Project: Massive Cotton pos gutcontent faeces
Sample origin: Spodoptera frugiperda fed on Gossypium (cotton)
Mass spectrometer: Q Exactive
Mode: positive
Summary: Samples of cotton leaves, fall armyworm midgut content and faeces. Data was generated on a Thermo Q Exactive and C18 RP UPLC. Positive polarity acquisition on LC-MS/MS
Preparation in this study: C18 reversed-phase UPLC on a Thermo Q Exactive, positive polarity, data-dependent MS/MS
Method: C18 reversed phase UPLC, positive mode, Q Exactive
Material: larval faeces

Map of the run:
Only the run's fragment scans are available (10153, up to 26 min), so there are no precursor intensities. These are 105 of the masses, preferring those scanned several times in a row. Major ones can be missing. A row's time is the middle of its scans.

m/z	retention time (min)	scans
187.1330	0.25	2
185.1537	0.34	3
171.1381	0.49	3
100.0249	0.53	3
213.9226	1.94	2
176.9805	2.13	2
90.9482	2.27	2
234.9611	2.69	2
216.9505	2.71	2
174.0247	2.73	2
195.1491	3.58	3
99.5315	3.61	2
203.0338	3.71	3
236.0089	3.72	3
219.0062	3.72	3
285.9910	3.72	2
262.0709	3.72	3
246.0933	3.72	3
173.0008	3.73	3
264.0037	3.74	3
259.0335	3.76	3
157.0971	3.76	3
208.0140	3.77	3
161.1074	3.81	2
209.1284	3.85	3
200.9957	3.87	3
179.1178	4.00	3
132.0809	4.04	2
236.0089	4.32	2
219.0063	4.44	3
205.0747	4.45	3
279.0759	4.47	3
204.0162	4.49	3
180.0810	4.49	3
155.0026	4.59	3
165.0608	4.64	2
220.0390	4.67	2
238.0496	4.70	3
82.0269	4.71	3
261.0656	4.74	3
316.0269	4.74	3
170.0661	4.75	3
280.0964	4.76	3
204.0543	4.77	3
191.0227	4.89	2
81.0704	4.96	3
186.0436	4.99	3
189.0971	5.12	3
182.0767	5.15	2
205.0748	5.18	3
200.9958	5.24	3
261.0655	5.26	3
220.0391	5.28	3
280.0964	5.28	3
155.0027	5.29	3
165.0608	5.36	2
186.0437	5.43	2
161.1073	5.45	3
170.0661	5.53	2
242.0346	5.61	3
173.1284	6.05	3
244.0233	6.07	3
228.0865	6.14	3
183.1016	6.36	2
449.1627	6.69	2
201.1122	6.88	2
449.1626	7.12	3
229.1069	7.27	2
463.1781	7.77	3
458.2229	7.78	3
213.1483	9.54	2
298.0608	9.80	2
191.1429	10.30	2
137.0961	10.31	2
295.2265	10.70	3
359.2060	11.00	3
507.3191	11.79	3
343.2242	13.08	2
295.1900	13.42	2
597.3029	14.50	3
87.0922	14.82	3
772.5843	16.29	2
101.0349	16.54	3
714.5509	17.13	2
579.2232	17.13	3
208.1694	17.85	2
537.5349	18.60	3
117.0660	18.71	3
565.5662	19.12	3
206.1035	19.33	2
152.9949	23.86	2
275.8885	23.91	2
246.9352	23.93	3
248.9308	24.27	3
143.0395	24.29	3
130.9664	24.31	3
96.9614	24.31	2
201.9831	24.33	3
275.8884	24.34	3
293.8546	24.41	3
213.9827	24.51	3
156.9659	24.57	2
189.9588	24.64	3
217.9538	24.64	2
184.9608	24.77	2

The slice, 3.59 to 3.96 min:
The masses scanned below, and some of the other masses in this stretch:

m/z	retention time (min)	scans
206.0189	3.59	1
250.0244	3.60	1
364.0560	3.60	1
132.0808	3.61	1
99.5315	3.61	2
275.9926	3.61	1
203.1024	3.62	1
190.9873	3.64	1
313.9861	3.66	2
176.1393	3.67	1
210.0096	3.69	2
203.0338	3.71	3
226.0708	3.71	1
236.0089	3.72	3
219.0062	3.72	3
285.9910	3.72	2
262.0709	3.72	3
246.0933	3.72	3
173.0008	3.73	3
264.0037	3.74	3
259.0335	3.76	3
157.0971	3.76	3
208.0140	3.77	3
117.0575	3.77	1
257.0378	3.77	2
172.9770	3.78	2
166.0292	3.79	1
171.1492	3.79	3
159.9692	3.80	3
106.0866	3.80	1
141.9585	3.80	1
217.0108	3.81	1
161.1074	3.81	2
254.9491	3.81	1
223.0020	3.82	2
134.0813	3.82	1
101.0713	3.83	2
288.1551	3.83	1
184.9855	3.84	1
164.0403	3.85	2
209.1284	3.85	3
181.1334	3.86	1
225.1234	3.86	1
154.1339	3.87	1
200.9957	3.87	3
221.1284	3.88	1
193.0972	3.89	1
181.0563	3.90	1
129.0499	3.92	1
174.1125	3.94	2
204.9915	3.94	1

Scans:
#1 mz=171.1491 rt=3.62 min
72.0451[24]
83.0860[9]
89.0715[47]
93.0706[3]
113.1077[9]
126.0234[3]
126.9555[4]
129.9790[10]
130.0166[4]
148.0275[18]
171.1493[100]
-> [M+H]+ of C9H18N2O; a weak lead is 3-Cyclohexyl-1,1-dimethylurea, CN(C)C(=O)NC1CCCCC1 or something close to it.
Structure candidates for C9H18N2O [M+H]+, most likely first:
  3-Cyclohexyl-1,1-dimethylurea, CN(C)C(=O)NC1CCCCC1 (0.31)
  other (0.69)

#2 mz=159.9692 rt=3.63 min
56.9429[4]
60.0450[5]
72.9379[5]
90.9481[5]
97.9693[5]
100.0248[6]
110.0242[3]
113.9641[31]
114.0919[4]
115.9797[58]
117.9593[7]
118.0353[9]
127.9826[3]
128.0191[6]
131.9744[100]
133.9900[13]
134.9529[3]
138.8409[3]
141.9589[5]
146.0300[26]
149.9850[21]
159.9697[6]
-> Likely inorganic or metal-containing ion.

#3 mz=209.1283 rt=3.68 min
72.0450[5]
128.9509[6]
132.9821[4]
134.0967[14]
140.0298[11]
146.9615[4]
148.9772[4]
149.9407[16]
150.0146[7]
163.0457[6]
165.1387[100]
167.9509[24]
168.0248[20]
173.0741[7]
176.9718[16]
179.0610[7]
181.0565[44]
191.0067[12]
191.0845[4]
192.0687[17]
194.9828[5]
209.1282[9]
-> Neutral losses: CO2 to 165.1387, C2H5NO2 to 134.0967. Tentative composition C11H17N2O2+.

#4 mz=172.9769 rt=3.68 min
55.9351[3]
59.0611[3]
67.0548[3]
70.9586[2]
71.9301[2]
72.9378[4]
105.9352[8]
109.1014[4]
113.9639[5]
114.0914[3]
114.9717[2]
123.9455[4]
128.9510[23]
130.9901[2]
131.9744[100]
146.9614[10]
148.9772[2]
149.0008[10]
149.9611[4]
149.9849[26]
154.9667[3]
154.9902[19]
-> Likely inorganic or metal-containing ion.

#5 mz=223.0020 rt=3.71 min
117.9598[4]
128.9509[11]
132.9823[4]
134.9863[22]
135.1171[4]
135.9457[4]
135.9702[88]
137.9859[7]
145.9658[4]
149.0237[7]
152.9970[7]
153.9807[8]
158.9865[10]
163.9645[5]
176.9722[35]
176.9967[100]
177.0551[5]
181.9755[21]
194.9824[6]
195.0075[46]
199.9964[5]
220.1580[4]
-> Likely inorganic or metal-containing ion.

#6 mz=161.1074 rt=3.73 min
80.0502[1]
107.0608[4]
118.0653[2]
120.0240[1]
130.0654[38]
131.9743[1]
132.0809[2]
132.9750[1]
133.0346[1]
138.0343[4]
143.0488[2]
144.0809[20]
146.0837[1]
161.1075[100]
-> Fragment formulas: 144.0809 C10H10N+, 130.0654 C9H8N+. Ion C10H13N2+, likely [M+H]+ of C10H12N2; structure open.
Structure candidates for C10H12N2 [M+H]+, most likely first:
  CNCc1c[nH]c2ccccc12 (0.20)
  Anatabine, C1=CCC(c2cccnc2)NC1 (0.07)
  3-(1-methyl-2,3-dihydropyrrol-5-yl)pyridine, CN1CCC=C1c1cccnc1 (0.05)
  other (0.68)

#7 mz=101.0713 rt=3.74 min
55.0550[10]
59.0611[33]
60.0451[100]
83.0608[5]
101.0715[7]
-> Composition C4H9N2O+; not identified further.

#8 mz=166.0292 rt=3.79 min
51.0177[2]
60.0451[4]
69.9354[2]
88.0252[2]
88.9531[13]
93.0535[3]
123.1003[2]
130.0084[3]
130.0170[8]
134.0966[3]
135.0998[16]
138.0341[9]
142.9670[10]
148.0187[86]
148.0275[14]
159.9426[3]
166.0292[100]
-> Neutral losses: H2O to 148.0187, CO to 138.0341. No formula scored well. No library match.

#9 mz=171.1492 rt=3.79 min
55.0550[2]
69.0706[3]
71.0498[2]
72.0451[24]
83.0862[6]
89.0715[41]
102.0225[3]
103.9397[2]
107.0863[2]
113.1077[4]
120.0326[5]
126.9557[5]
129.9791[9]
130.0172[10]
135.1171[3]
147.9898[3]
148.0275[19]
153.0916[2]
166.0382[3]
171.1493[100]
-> Assigned product ions: 89.0715 C3H9N2O+, 83.0862 C6H11+, 72.0451 C3H6NO+. Ion C9H19N2O+, likely [M+H]+ of C9H18N2O; structure open.
Structure candidates for C9H18N2O [M+H]+, most likely first:
  3-Cyclohexyl-1,1-dimethylurea, CN(C)C(=O)NC1CCCCC1 (0.15)
  other (0.85)

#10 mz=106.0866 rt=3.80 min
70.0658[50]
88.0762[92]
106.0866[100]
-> Peaks explained: 88.0762 C4H10NO+, 70.0658 C4H8N+. Composition C4H12NO2+; not identified further. Class: Organonitrogen compounds. Possibly formed in the source.

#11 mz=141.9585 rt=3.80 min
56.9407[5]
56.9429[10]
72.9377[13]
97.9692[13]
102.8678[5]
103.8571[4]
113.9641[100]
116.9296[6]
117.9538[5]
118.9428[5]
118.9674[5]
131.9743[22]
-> Likely inorganic or metal-containing ion.

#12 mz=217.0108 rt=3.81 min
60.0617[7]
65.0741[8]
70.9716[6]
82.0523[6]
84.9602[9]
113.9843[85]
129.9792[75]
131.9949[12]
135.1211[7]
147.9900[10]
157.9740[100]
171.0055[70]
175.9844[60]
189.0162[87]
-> Reads as calcium adduct ion (CaC3H10N2O5Na+).

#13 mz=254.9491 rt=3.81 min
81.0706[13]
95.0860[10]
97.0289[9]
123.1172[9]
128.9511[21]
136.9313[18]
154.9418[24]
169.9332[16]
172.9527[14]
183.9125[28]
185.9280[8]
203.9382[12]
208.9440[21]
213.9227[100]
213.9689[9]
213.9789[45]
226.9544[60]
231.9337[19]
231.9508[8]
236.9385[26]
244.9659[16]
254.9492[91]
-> Likely inorganic or metal-containing ion.

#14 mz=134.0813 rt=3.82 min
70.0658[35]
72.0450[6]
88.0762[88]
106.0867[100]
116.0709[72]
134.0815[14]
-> [M+H]+, C5H11NO3, O=CN(CCO)CCO, N,N-Bis(2-hydroxyethyl)formamide [level 2] Regioisomers cannot be ruled out by MS2.

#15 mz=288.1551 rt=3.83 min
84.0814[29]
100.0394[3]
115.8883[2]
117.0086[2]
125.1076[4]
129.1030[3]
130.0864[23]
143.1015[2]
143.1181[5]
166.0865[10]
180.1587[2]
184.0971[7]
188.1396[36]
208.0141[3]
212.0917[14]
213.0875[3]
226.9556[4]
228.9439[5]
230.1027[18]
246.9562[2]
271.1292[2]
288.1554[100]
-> Peaks explained: 230.1027 C10H16NO5+, 188.1396 C8H18N3O2+, 130.0864 C6H12NO2+, 84.0814 C5H10N+. Ion C12H22N3O5+, likely [M+H]+ of C12H21N3O5; structure open. Class: Carboxylic acids and derivatives.

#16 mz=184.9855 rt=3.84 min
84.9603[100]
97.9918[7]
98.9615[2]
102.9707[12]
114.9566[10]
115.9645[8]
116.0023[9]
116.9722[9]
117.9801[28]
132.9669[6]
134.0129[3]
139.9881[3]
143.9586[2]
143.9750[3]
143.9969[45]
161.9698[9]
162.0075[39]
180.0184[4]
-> Likely inorganic or metal-containing ion.

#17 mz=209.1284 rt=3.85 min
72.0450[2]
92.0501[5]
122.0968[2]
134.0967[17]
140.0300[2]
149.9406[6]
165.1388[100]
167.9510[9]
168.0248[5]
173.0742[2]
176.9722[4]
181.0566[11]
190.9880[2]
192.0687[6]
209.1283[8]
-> Neutral losses: CO2 to 165.1388, C2H5NO2 to 134.0967. Tentative composition C11H17N2O2+.

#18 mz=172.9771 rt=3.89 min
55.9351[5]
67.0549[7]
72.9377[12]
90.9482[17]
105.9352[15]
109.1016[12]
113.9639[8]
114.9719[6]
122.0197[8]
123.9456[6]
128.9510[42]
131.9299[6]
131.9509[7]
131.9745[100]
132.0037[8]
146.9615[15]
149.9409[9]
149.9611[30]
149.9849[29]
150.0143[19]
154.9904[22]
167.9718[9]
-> Likely inorganic or metal-containing ion.

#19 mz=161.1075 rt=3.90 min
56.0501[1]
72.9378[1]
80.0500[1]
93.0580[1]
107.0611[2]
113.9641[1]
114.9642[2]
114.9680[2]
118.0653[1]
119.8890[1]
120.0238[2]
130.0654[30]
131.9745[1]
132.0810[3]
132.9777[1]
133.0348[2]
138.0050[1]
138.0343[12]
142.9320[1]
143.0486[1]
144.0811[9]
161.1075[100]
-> Assigned product ions: 144.0811 C10H10N+, 132.0810 C9H10N+, 130.0654 C9H8N+, 118.0653 C8H8N+, 107.0611 C6H7N2+. Ion C10H13N2+, likely [M+H]+ of C10H12N2; structure open.
Structure candidates for C10H12N2 [M+H]+, most likely first:
  CNCc1c[nH]c2ccccc12 (0.20)
  Anatabine, C1=CCC(c2cccnc2)NC1 (0.07)
  3-(1-methyl-2,3-dihydropyrrol-5-yl)pyridine, CN1CCC=C1c1cccnc1 (0.05)
  other (0.68)

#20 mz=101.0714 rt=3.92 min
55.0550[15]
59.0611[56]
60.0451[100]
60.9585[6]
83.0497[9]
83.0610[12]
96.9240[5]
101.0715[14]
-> Peaks explained: 83.0610 C4H7N2+, 60.0451 C2H6NO+, 59.0611 C2H7N2+. Composition C4H9N2O+; not identified further.

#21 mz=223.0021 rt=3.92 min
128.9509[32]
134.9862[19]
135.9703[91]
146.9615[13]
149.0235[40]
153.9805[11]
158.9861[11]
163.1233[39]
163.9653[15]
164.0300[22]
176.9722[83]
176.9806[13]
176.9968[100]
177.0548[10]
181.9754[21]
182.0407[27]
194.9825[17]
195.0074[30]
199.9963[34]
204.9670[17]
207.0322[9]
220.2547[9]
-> Likely inorganic or metal-containing ion.

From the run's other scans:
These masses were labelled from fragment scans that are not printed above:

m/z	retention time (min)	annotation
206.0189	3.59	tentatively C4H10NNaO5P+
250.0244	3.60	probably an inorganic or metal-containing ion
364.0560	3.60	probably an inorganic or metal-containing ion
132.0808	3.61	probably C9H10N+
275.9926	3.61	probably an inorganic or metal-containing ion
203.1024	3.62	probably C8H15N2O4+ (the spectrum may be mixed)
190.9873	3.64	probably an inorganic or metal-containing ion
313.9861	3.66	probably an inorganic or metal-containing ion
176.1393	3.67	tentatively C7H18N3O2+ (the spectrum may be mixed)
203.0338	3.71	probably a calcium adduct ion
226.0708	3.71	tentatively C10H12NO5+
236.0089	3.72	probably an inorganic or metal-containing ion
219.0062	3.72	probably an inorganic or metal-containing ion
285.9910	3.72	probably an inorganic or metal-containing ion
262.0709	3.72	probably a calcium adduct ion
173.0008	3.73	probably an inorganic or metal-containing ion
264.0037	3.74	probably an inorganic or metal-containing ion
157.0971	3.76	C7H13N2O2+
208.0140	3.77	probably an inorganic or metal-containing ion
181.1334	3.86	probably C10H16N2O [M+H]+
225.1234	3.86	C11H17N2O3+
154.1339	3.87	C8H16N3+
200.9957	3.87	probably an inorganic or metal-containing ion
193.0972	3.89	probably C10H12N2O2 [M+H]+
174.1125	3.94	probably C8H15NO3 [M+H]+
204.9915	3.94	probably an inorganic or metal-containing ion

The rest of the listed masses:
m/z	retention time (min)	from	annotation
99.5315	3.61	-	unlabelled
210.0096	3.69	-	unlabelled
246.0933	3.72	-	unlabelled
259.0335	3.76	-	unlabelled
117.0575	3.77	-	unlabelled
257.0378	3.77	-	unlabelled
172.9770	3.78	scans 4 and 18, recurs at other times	probably an inorganic or metal-containing ion (perhaps background, or a peak's tail)
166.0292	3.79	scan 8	unlabelled
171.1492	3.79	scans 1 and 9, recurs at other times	tentatively 3-Cyclohexyl-1,1-dimethylurea or an isomer, C9H18N2O [M+H]+ (perhaps background, or a peak's tail)
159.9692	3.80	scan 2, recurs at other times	probably an inorganic or metal-containing ion (perhaps background, or a peak's tail)
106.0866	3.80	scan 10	C4H12NO2+
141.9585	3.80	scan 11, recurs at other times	probably an inorganic or metal-containing ion (perhaps background, or a peak's tail)
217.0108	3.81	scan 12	probably a calcium adduct ion
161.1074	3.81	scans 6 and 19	probably C10H12N2 [M+H]+
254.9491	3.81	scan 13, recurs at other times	probably an inorganic or metal-containing ion (perhaps background, or a peak's tail)
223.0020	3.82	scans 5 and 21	probably an inorganic or metal-containing ion
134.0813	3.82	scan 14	putatively N,N-Bis(2-hydroxyethyl)formamide, C5H11NO3 [M+H]+, usually a lab contaminant
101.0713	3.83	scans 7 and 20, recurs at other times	C4H9N2O+ (perhaps background, or a peak's tail)
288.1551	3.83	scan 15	probably C12H21N3O5 [M+H]+
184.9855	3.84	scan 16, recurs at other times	probably an inorganic or metal-containing ion (perhaps background, or a peak's tail)
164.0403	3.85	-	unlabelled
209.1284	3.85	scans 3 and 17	tentatively C11H17N2O2+
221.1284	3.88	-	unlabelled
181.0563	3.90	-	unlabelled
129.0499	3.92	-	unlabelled